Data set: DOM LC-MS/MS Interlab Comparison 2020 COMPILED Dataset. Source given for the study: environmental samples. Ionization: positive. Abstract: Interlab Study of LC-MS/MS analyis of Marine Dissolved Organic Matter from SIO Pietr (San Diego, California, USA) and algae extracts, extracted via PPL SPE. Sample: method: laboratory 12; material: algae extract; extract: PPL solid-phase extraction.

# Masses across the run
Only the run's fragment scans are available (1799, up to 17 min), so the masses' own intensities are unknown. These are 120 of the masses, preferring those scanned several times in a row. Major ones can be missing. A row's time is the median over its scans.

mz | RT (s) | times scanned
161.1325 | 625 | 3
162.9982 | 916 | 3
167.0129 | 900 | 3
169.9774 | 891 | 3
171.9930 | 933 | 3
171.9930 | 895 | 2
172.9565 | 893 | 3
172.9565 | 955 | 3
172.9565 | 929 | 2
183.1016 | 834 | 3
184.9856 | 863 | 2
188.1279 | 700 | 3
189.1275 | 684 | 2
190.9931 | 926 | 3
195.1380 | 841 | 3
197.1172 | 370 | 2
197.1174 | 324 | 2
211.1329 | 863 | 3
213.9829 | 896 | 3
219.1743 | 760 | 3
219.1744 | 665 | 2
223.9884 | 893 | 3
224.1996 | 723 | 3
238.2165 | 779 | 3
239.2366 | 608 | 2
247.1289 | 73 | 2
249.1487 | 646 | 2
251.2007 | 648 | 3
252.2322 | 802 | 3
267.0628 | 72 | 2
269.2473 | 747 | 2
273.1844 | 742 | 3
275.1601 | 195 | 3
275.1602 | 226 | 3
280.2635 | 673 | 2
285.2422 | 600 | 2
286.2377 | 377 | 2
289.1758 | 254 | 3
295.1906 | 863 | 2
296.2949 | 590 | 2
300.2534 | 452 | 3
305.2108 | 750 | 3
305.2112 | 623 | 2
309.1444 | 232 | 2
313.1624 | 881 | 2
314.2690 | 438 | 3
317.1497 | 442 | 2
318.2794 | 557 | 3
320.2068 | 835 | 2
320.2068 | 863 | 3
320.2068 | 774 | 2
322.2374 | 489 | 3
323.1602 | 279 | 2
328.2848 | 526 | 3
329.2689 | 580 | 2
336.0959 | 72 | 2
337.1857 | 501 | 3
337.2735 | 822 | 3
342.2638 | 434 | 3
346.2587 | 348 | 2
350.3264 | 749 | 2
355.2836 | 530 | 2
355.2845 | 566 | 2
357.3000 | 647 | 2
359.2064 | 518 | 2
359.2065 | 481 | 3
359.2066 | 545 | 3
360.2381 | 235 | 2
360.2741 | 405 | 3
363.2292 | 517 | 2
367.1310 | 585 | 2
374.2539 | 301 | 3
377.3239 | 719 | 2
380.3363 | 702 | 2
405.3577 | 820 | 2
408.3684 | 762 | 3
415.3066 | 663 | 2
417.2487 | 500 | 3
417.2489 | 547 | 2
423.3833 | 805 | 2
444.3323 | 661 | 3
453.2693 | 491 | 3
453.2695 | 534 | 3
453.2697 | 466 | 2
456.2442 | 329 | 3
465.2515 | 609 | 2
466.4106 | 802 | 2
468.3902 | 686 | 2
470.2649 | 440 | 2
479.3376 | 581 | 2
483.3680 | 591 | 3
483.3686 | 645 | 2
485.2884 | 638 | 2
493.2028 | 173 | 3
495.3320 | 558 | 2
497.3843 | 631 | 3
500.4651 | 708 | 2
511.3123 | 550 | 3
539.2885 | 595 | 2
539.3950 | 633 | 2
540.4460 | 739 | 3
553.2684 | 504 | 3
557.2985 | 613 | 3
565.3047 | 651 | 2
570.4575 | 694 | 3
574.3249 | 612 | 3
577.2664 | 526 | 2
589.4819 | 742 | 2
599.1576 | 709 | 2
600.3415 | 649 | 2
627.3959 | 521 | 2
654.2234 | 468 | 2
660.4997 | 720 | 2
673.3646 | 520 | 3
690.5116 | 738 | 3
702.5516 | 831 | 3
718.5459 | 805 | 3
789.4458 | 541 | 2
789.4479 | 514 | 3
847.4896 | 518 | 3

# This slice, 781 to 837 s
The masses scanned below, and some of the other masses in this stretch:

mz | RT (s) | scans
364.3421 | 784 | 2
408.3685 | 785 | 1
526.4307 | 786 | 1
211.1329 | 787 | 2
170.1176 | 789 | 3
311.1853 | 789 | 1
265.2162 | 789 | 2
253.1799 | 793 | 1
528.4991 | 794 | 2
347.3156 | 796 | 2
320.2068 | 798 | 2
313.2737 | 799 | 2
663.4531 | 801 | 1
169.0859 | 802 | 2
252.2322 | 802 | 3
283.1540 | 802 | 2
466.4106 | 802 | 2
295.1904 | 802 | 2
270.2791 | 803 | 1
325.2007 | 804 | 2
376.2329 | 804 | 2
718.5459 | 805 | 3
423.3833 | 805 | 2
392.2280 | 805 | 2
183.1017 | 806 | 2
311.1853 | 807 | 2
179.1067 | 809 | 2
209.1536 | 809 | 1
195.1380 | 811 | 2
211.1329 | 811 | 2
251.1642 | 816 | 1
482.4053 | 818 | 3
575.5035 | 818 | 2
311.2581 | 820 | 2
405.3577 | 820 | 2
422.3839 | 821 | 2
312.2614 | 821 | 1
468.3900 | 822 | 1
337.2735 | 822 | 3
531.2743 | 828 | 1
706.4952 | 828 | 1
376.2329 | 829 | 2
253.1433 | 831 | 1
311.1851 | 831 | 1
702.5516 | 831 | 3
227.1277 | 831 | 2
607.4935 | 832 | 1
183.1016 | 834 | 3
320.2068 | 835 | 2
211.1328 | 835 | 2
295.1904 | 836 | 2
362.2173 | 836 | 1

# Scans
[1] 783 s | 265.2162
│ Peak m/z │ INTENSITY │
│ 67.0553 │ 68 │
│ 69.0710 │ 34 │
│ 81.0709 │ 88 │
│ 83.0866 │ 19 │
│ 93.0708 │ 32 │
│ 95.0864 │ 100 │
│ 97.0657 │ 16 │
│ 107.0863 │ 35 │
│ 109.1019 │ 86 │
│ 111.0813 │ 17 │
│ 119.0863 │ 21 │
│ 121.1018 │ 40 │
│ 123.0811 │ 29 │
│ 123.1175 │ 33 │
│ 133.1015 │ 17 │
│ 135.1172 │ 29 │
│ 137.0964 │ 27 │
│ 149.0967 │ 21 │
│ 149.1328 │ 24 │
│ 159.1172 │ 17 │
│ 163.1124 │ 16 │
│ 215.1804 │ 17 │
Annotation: The ion is C17H29O2+.
Annotated peaks: 67.0553 C5H7+ | 69.0710 C5H9+ | 81.0709 C6H9+ | 83.0866 C6H11+ | 93.0708 C7H9+ | 95.0864 C7H11+ | 97.0657 C6H9O+ | 107.0863 C8H11+ | 109.1019 C8H13+ | 111.0813 C7H11O+ | 119.0863 C9H11+ | 149.0967 C10H13O+ | 149.1328 C11H17+ | 163.1124 C11H15O+ | 215.1804 C16H23+

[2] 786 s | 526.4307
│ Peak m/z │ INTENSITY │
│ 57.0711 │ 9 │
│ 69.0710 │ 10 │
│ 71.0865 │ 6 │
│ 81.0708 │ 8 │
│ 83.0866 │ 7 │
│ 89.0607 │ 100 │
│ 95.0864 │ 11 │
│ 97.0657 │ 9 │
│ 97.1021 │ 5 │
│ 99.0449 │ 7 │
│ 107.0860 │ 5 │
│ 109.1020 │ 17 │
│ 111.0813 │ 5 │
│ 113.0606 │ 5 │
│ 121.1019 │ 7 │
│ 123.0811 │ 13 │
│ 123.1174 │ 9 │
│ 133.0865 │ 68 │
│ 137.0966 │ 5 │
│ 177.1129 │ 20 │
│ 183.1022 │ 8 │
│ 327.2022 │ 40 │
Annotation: Likely formula C27H56O8 ([M+NH4]+, ion C27H60NO8+). Likely class: Organooxygen compounds.
Structure candidates for C27H56O8 [M+NH4]+, most likely first: CCCCCCCCCCCCCOCCOCCOCCOCCOCCOCCOCCO, p=0.19 | CCCCCCCCCCCC(C)OCCOCCOCCOCCOCCOCCOCCO (in silico), p=0.10 | other, p=0.71
Annotated peaks: 57.0711 C4H9+ | 69.0710 C5H9+ | 71.0865 C5H11+ | 81.0708 C6H9+ | 83.0866 C6H11+ | 95.0864 C7H11+ | 97.0657 C6H9O+ | 97.1021 C7H13+ | 99.0449 C5H7O2+ | 107.0860 C8H11+ | 109.1020 C8H13+ | 111.0813 C7H11O+ | 113.0606 C6H9O2+ | 183.1022 C10H15O3+

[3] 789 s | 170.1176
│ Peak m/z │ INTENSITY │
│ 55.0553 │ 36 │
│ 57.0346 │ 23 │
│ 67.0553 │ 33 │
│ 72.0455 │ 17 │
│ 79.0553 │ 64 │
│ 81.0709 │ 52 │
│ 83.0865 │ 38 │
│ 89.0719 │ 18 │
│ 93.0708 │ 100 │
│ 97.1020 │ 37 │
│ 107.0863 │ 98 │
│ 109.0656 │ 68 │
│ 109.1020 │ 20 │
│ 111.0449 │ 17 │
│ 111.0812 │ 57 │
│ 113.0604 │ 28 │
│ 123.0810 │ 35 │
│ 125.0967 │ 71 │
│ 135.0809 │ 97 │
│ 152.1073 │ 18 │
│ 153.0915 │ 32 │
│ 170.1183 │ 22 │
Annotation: The ion is C9H16NO2+.
Annotated peaks: 55.0553 C4H7+ | 57.0346 C3H5O+ | 67.0553 C5H7+ | 72.0455 C3H6NO+ (C6H10O lost) | 79.0553 C6H7+ (C3H9NO2 lost) | 81.0709 C6H9+ (C3H7NO2 lost) | 83.0865 C6H11+ (C3H5NO2 lost) | 93.0708 C7H9+ (C2H7NO2 lost) | 97.1020 C7H13+ (C2H3NO2 lost) | 107.0863 C8H11+ (CH5NO2 lost) | 109.0656 C7H9O+ (C2H7NO lost) | 109.1020 C8H13+ (CH3NO2 lost) | 111.0449 C6H7O2+ (C3H9N lost) | 111.0812 C7H11O+ (C2H5NO lost) | 113.0604 C6H9O2+ (C3H7N lost) | 135.0809 C9H11O+ (H2O + NH3 lost) | 152.1073 C9H14NO+ (H2O lost) | 153.0915 C9H13O2+ (NH3 lost) | 170.1183 precursor

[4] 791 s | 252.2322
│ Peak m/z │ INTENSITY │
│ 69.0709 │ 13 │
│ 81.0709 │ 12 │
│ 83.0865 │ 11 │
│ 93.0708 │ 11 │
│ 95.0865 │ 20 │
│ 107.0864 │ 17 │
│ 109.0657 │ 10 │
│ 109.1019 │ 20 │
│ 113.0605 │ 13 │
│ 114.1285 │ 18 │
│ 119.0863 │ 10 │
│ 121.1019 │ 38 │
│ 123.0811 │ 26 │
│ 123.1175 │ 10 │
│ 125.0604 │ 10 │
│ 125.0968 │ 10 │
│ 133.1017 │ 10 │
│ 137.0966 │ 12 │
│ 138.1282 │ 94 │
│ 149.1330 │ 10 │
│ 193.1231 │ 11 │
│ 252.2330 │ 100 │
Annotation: The ion is C16H30NO+.
Annotated peaks: 69.0709 C5H9+ | 81.0709 C6H9+ | 83.0865 C6H11+ | 93.0708 C7H9+ | 95.0865 C7H11+ | 107.0864 C8H11+ | 109.0657 C7H9O+ | 109.1019 C8H13+ | 114.1285 C7H16N+ | 119.0863 C9H11+ | 138.1282 C9H16N+ | 149.1330 C11H17+ | 252.2330 precursor

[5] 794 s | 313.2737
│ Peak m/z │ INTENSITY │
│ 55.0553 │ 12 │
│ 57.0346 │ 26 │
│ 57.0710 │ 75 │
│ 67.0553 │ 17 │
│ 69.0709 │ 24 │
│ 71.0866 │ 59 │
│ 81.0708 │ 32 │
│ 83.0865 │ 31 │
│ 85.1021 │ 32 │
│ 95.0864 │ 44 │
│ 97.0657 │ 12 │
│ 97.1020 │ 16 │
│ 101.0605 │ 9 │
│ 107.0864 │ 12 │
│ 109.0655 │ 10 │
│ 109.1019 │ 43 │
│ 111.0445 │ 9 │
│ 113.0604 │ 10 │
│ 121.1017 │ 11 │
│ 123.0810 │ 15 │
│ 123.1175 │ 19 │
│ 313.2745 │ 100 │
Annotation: The ion is C19H37O3+. Likely class: Glycerolipids.
Annotated peaks: 55.0553 C4H7+ | 57.0346 C3H5O+ | 57.0710 C4H9+ | 67.0553 C5H7+ | 69.0709 C5H9+ | 71.0866 C5H11+ | 81.0708 C6H9+ | 83.0865 C6H11+ | 85.1021 C6H13+ | 95.0864 C7H11+ | 97.0657 C6H9O+ | 97.1020 C7H13+ | 101.0605 C5H9O2+ | 107.0864 C8H11+ | 109.0655 C7H9O+ | 109.1019 C8H13+ | 111.0445 C6H7O2+ | 113.0604 C6H9O2+ | 313.2745 precursor

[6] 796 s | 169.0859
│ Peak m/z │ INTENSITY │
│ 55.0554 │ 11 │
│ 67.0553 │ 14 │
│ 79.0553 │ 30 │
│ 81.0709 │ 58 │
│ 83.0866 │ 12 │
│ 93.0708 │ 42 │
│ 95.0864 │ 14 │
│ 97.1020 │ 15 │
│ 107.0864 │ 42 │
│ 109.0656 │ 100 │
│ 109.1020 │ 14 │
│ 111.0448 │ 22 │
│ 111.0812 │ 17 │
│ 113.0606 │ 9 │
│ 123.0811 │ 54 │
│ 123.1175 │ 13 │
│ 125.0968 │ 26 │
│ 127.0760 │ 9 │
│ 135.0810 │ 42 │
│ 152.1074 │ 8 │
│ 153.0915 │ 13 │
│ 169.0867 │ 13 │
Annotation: The ion is C9H13O3+.
Annotated peaks: 55.0554 C4H7+ | 67.0553 C5H7+ | 79.0553 C6H7+ (C3H6O3 lost) | 81.0709 C6H9+ (C3H4O3 lost) | 83.0866 C6H11+ (C3H2O3 lost) | 93.0708 C7H9+ (C2H4O3 lost) | 95.0864 C7H11+ (C2H2O3 lost) | 97.1020 C7H13+ (C2O3 lost) | 107.0864 C8H11+ (CH2O3 lost) | 109.0656 C7H9O+ (C2H4O2 lost) | 111.0448 C6H7O2+ (C3H6O lost) | 111.0812 C7H11O+ (C2H2O2 lost) | 113.0606 C6H9O2+ (C3H4O lost) | 127.0760 C7H11O2+ (C2H2O lost) | 169.0867 precursor

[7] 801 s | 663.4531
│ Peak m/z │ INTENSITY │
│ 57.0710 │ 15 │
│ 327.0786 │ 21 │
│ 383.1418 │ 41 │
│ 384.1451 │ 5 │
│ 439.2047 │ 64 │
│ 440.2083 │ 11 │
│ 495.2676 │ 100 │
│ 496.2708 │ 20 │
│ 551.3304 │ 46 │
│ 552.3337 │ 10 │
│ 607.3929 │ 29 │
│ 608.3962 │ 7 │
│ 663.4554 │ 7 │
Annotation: Tris(2,4-di-tert-butylphenyl)phosphate, C42H63O4P, [M+H]+, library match (level 2). SMILES CC(C)(C)c1ccc(OP(=O)(Oc2ccc(C(C)(C)C)cc2C(C)(C)C)Oc2ccc(C(C)(C)C)cc2C(C)(C)C)c(C(C)(C)C)c1.
Annotated peaks: 439.2047 C26H32O4P+ | 495.2676 C30H40O4P+ | 551.3304 C34H48O4P+ | 663.4554 precursor

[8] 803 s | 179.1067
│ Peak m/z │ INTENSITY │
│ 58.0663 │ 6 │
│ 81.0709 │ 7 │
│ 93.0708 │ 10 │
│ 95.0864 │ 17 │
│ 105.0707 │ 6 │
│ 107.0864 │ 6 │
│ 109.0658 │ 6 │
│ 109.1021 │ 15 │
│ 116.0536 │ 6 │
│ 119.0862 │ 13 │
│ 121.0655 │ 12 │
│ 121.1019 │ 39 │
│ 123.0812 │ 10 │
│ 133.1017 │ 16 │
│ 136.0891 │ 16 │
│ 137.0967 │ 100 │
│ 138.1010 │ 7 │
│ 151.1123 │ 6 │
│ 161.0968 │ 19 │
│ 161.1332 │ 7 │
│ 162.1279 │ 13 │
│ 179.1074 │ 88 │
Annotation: The ion is C11H15O2+. Likely class: Organooxygen compounds.
Annotated peaks: 81.0709 C6H9+ (C5H6O2 lost) | 93.0708 C7H9+ (C4H6O2 lost) | 95.0864 C7H11+ (C4H4O2 lost) | 105.0707 C8H9+ (C3H6O2 lost) | 107.0864 C8H11+ (C3H4O2 lost) | 109.0658 C7H9O+ (C4H6O lost) | 109.1021 C8H13+ (C3H2O2 lost) | 119.0862 C9H11+ (C2H4O2 lost) | 121.0655 C8H9O+ (C3H6O lost) | 136.0891 C9H12O+• | 151.1123 C10H15O+ (CO lost) | 161.0968 C11H13O+ (H2O lost) | 179.1074 precursor

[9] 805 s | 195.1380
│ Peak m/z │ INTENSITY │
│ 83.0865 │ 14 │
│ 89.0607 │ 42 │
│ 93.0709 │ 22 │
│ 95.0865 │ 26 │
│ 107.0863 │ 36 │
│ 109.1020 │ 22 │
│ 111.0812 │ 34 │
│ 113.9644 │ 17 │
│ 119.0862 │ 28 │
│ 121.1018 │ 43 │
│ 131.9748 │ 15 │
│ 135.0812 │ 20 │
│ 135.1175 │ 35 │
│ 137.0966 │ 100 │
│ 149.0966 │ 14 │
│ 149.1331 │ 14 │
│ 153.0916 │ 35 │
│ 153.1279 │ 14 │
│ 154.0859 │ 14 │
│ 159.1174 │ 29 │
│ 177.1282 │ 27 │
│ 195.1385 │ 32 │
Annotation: The ion is C12H19O2+.
Annotated peaks: 83.0865 C6H11+ | 93.0709 C7H9+ | 95.0865 C7H11+ | 107.0863 C8H11+ (C4H8O2 lost) | 109.1020 C8H13+ (C4H6O2 lost) | 111.0812 C7H11O+ (C5H8O lost) | 119.0862 C9H11+ (C3H8O2 lost) | 135.0812 C9H11O+ (C3H8O lost) | 149.0966 C10H13O+ (C2H6O lost) | 149.1331 C11H17+ (CH2O2 lost) | 153.0916 C9H13O2+ (C3H6 lost) | 153.1279 C10H17O+ (C2H2O lost) | 159.1174 C12H15+ (2 H2O lost) | 177.1282 C12H17O+ (H2O lost) | 195.1385 precursor

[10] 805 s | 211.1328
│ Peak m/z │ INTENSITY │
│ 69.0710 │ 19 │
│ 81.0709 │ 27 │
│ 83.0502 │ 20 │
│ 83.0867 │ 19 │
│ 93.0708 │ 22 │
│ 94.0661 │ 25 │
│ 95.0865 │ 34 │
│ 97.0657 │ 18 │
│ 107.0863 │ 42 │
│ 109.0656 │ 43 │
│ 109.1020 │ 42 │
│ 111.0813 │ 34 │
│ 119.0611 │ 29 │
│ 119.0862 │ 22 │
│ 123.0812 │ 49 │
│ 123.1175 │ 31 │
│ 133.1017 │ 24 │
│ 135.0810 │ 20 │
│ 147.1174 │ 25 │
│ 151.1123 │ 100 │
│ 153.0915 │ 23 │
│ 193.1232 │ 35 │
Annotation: Likely formula C12H18O3 ([M+H]+, ion C12H19O3+).
Annotated peaks: 69.0710 C5H9+ | 81.0709 C6H9+ | 83.0502 C5H7O+ | 83.0867 C6H11+ | 93.0708 C7H9+ | 95.0865 C7H11+ | 97.0657 C6H9O+ | 107.0863 C8H11+ | 109.0656 C7H9O+ | 109.1020 C8H13+ | 111.0813 C7H11O+ | 119.0862 C9H11+ (C3H8O3 lost) | 135.0810 C9H11O+ (C3H8O2 lost) | 147.1174 C11H15+ (CH2O2 + H2O lost) | 151.1123 C10H15O+ (C2H4O2 lost) | 153.0915 C9H13O2+ (C3H6O lost) | 193.1232 C12H17O2+ (H2O lost)

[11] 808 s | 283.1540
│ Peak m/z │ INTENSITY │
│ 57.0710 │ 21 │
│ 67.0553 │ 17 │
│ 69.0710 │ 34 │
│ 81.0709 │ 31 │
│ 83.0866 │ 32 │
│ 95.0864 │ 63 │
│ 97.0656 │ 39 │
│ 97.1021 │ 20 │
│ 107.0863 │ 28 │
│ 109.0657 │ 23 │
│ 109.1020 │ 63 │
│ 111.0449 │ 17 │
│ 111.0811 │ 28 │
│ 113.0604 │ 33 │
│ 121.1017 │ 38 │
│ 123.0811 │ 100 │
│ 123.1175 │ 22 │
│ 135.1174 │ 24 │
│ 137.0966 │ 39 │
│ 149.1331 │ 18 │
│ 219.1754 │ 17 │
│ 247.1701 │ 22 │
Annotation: Likely formula C15H22O5 ([M+H]+, ion C15H23O5+).
Annotated peaks: 57.0710 C4H9+ | 67.0553 C5H7+ | 69.0710 C5H9+ | 81.0709 C6H9+ | 83.0866 C6H11+ | 95.0864 C7H11+ | 97.0656 C6H9O+ | 97.1021 C7H13+ | 107.0863 C8H11+ | 109.0657 C7H9O+ | 109.1020 C8H13+ | 111.0449 C6H7O2+ | 111.0811 C7H11O+ | 113.0604 C6H9O2+ | 149.1331 C11H17+

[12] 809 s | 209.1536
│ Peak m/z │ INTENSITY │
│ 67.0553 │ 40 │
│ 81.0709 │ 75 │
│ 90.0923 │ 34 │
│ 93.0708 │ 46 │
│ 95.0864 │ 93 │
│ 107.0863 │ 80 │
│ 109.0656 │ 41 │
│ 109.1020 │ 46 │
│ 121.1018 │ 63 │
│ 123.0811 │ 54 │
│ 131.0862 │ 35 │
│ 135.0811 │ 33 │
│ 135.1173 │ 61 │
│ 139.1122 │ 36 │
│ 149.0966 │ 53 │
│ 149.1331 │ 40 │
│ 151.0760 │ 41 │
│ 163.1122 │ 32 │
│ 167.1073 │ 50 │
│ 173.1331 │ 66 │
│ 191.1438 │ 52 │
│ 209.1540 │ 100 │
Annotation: The ion is C13H21O2+.
Annotated peaks: 67.0553 C5H7+ | 81.0709 C6H9+ | 93.0708 C7H9+ | 95.0864 C7H11+ | 107.0863 C8H11+ | 109.0656 C7H9O+ | 109.1020 C8H13+ | 131.0862 C10H11+ | 135.0811 C9H11O+ (C4H10O lost) | 139.1122 C9H15O+ (C4H6O lost) | 149.0966 C10H13O+ (C3H8O lost) | 149.1331 C11H17+ (C2H4O2 lost) | 151.0760 C9H11O2+ (C4H10 lost) | 163.1122 C11H15O+ (C2H6O lost) | 167.1073 C10H15O2+ (C3H6 lost) | 173.1331 C13H17+ (2 H2O lost) | 191.1438 C13H19O+ (H2O lost) | 209.1540 precursor

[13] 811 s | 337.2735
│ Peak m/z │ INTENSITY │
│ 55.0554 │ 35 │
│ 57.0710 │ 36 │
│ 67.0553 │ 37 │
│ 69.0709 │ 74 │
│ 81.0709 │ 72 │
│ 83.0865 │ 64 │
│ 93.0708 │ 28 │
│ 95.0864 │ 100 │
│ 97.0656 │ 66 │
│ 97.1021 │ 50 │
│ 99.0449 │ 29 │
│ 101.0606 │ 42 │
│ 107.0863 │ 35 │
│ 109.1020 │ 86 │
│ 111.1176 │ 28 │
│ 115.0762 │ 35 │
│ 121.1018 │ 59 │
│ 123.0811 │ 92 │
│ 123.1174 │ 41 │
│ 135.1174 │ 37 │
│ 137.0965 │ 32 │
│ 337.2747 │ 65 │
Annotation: The ion is C21H37O3+.
Annotated peaks: 55.0554 C4H7+ | 57.0710 C4H9+ | 67.0553 C5H7+ | 69.0709 C5H9+ | 81.0709 C6H9+ | 83.0865 C6H11+ | 93.0708 C7H9+ | 95.0864 C7H11+ | 97.0656 C6H9O+ | 97.1021 C7H13+ | 99.0449 C5H7O2+ | 101.0606 C5H9O2+ | 107.0863 C8H11+ | 109.1020 C8H13+ | 111.1176 C8H15+ | 115.0762 C6H11O2+ | 337.2747 precursor

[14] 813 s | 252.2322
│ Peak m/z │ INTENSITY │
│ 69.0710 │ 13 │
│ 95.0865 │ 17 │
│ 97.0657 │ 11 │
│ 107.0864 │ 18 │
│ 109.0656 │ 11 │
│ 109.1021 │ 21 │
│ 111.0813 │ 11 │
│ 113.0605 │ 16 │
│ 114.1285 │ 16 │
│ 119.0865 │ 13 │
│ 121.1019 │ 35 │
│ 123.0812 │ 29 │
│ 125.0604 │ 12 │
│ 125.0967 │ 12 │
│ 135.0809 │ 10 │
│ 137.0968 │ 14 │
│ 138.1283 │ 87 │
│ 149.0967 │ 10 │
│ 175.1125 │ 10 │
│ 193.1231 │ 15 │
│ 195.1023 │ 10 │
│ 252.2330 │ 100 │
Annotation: Likely formula C16H29NO ([M+H]+, ion C16H30NO+).
Annotated peaks: 69.0710 C5H9+ | 95.0865 C7H11+ | 97.0657 C6H9O+ | 107.0864 C8H11+ | 109.0656 C7H9O+ | 109.1021 C8H13+ | 111.0813 C7H11O+ | 114.1285 C7H16N+ | 119.0865 C9H11+ | 135.0809 C9H11O+ | 138.1283 C9H16N+ | 252.2330 precursor

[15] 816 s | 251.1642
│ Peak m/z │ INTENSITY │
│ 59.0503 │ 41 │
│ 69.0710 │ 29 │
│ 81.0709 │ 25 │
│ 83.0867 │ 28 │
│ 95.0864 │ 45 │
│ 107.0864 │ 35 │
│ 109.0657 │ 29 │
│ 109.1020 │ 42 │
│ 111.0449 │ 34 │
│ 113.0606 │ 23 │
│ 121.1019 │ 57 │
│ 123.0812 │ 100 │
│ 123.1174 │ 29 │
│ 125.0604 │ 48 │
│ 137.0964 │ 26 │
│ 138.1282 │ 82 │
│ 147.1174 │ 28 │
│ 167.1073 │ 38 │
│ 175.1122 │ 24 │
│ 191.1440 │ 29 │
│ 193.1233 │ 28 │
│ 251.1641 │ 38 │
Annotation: Likely formula C15H22O3 ([M+H]+, ion C15H23O3+).
Annotated peaks: 59.0503 C3H7O+ | 69.0710 C5H9+ | 81.0709 C6H9+ | 83.0867 C6H11+ | 95.0864 C7H11+ | 107.0864 C8H11+ | 109.0657 C7H9O+ | 109.1020 C8H13+ | 111.0449 C6H7O2+ | 113.0606 C6H9O2+ | 125.0604 C7H9O2+ | 147.1174 C11H15+ | 167.1073 C10H15O2+ (C5H8O lost) | 175.1122 C12H15O+ (C3H8O2 lost) | 191.1440 C13H19O+ (C2H4O2 lost) | 193.1233 C12H17O2+ (C3H6O lost) | 251.1641 precursor

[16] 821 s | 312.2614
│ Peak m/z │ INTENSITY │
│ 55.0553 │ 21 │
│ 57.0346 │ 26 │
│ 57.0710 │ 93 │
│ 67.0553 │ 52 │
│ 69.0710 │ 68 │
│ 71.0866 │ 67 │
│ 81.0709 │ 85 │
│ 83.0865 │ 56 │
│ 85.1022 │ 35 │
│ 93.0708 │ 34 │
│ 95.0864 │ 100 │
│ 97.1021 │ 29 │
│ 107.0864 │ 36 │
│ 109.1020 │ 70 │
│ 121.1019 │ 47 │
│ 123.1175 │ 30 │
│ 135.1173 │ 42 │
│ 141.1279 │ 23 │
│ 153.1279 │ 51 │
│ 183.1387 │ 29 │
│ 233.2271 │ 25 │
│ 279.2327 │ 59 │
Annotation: The ion is C19H35O3+. The selected precursor is its M+1 isotope peak.

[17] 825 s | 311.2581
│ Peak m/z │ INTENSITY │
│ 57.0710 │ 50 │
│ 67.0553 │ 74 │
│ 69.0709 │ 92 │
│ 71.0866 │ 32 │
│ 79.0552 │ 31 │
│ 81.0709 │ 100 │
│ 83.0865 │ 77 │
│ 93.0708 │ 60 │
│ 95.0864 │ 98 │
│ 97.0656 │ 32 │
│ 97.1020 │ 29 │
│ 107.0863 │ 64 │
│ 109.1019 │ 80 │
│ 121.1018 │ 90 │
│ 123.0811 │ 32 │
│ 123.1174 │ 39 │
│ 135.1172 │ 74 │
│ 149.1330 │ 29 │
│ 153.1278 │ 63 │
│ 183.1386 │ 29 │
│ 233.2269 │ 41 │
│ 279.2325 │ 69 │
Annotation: The ion is C19H35O3+.
Annotated peaks: 57.0710 C4H9+ | 67.0553 C5H7+ | 69.0709 C5H9+ | 71.0866 C5H11+ | 79.0552 C6H7+ | 81.0709 C6H9+ | 83.0865 C6H11+ | 93.0708 C7H9+ | 95.0864 C7H11+ | 97.0656 C6H9O+ | 97.1020 C7H13+ | 107.0863 C8H11+ | 109.1019 C8H13+ | 149.1330 C11H17+ | 153.1278 C10H17O+ | 183.1386 C11H19O2+

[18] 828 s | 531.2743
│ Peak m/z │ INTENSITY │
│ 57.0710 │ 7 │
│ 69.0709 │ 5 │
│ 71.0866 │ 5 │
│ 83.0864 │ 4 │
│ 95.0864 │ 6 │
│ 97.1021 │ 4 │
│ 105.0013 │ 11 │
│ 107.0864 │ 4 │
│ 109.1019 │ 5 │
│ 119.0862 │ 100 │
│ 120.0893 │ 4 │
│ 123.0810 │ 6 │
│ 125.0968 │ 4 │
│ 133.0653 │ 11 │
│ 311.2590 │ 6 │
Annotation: By mass alone: 119.0862 C9H11+, 109.1019 C8H13+, 95.0864 C7H11+, 71.0866 C5H11+, 69.0709 C5H9+. No confident formula. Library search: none.

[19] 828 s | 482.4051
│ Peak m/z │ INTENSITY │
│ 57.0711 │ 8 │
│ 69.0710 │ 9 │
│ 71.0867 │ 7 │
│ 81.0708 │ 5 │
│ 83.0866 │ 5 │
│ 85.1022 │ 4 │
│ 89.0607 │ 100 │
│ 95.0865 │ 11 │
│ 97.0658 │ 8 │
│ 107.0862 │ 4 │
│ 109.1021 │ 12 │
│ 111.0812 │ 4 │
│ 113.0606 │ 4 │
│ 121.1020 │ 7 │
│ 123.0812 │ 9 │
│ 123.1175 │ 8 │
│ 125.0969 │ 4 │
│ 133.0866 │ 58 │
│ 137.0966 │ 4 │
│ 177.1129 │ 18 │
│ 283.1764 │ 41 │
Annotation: Likely formula C25H52O7 ([M+NH4]+, ion C25H56NO7+).
Structure candidates for C25H52O7 [M+NH4]+, most likely first: CCCCCCCCCCCCCOCCOCCOCCOCCOCCOCCO, p=0.13 | CCCCCCCCCCCC(C)OCCOCCOCCOCCOCCOCCO (in silico), p=0.07 | other, p=0.80
Annotated peaks: 57.0711 C4H9+ | 69.0710 C5H9+ | 71.0867 C5H11+ | 81.0708 C6H9+ | 83.0866 C6H11+ | 85.1022 C6H13+ | 95.0865 C7H11+ | 97.0658 C6H9O+ | 107.0862 C8H11+ | 109.1021 C8H13+ | 111.0812 C7H11O+ | 113.0606 C6H9O2+ | 283.1764 C12H27O7+

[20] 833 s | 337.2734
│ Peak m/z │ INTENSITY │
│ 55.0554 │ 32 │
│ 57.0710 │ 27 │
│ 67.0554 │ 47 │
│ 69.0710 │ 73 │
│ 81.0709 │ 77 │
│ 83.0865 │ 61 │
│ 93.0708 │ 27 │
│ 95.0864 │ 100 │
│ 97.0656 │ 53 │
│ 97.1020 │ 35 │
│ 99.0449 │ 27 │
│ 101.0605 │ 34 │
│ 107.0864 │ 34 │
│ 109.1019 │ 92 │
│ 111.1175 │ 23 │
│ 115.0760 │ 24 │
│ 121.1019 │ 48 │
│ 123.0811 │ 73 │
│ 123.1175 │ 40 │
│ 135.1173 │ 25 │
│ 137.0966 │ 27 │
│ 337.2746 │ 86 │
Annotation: Probably MG 18:2, C21H38O4, as [M+H-H2O]+.
Annotated peaks: 55.0554 C4H7+ | 57.0710 C4H9+ | 67.0554 C5H7+ | 69.0710 C5H9+ | 81.0709 C6H9+ | 83.0865 C6H11+ | 93.0708 C7H9+ | 95.0864 C7H11+ | 97.0656 C6H9O+ | 97.1020 C7H13+ | 99.0449 C5H7O2+ | 101.0605 C5H9O2+ | 107.0864 C8H11+ | 109.1019 C8H13+ | 111.1175 C8H15+ | 115.0760 C6H11O2+ | 337.2746 precursor

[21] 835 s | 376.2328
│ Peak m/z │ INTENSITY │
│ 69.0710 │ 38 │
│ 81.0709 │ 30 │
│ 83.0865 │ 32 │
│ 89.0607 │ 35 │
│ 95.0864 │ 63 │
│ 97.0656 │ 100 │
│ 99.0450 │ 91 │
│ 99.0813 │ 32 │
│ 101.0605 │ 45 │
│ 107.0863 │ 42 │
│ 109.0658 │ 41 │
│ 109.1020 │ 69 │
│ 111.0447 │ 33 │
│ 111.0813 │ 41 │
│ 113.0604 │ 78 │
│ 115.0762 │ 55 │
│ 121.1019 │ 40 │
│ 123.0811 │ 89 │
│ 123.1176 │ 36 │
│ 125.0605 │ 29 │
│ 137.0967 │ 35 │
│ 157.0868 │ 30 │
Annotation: Tentative composition C18H34NO7+.
Annotated peaks: 69.0710 C5H9+ | 81.0709 C6H9+ | 83.0865 C6H11+ | 89.0607 C4H9O2+ | 95.0864 C7H11+ | 97.0656 C6H9O+ | 99.0450 C5H7O2+ | 99.0813 C6H11O+ | 101.0605 C5H9O2+ | 107.0863 C8H11+ | 109.0658 C7H9O+ | 109.1020 C8H13+ | 111.0447 C6H7O2+ | 111.0813 C7H11O+ | 113.0604 C6H9O2+ | 115.0762 C6H11O2+ | 125.0605 C7H9O2+ | 157.0868 C8H13O3+

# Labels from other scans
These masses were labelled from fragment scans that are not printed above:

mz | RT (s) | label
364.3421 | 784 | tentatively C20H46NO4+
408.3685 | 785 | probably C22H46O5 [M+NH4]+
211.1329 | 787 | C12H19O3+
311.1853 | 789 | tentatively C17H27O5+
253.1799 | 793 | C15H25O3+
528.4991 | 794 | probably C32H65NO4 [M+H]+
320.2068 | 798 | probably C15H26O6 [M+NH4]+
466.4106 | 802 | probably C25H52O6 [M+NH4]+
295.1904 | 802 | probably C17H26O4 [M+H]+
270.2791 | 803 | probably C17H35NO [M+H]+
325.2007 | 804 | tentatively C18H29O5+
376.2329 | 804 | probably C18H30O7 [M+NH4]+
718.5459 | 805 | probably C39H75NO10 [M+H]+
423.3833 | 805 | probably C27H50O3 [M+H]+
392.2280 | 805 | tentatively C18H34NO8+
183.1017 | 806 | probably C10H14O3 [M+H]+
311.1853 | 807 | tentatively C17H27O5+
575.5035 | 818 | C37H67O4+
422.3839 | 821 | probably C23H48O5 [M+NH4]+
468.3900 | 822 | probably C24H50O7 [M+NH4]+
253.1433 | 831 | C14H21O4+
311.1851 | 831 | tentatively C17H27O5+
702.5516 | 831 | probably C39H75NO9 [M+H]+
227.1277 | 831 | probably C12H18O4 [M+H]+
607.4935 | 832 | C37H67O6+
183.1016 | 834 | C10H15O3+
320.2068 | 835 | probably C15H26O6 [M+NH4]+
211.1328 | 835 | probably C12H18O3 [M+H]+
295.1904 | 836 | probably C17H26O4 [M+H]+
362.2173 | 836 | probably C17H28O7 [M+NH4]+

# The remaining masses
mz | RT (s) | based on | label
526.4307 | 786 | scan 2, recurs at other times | probably C27H56O8 [M+NH4]+ (perhaps background, or a peak's tail)
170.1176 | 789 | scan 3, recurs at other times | C9H16NO2+ (perhaps background, or a peak's tail)
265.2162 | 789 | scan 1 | C17H29O2+
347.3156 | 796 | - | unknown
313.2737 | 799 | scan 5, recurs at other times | C19H37O3+ (perhaps background, or a peak's tail)
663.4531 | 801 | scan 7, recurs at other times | putatively Tris(2,4-di-tert-butylphenyl)phosphate, C42H63O4P [M+H]+, usually a lab contaminant (perhaps background, or a peak's tail)
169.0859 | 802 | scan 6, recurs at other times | C9H13O3+ (perhaps background, or a peak's tail)
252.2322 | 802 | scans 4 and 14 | probably C16H29NO [M+H]+
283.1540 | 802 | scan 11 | probably C15H22O5 [M+H]+
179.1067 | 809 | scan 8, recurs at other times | C11H15O2+ (perhaps background, or a peak's tail)
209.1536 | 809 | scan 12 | C13H21O2+
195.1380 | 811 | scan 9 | C12H19O2+
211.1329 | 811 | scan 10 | probably C12H18O3 [M+H]+
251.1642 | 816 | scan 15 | probably C15H22O3 [M+H]+
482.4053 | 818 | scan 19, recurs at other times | probably C25H52O7 [M+NH4]+ (perhaps background, or a peak's tail)
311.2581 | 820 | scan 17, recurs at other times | C19H35O3+ (perhaps background, or a peak's tail)
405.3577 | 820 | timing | probably [M+H]+ of the molecule that gives 422.3839 (C23H48O5)
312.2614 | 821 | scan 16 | perhaps an isotope peak of C19H35O3+
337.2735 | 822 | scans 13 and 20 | likely MG 18:2, C21H38O4 [M+H-H2O]+
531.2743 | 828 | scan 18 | unknown
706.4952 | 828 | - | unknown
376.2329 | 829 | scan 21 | tentatively C18H34NO7+

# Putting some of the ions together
- At 821 s, 2 masses probably come from one molecule, C23H48O5: 422.3839 [M+NH4]+ and 405.3577 [M+H]+.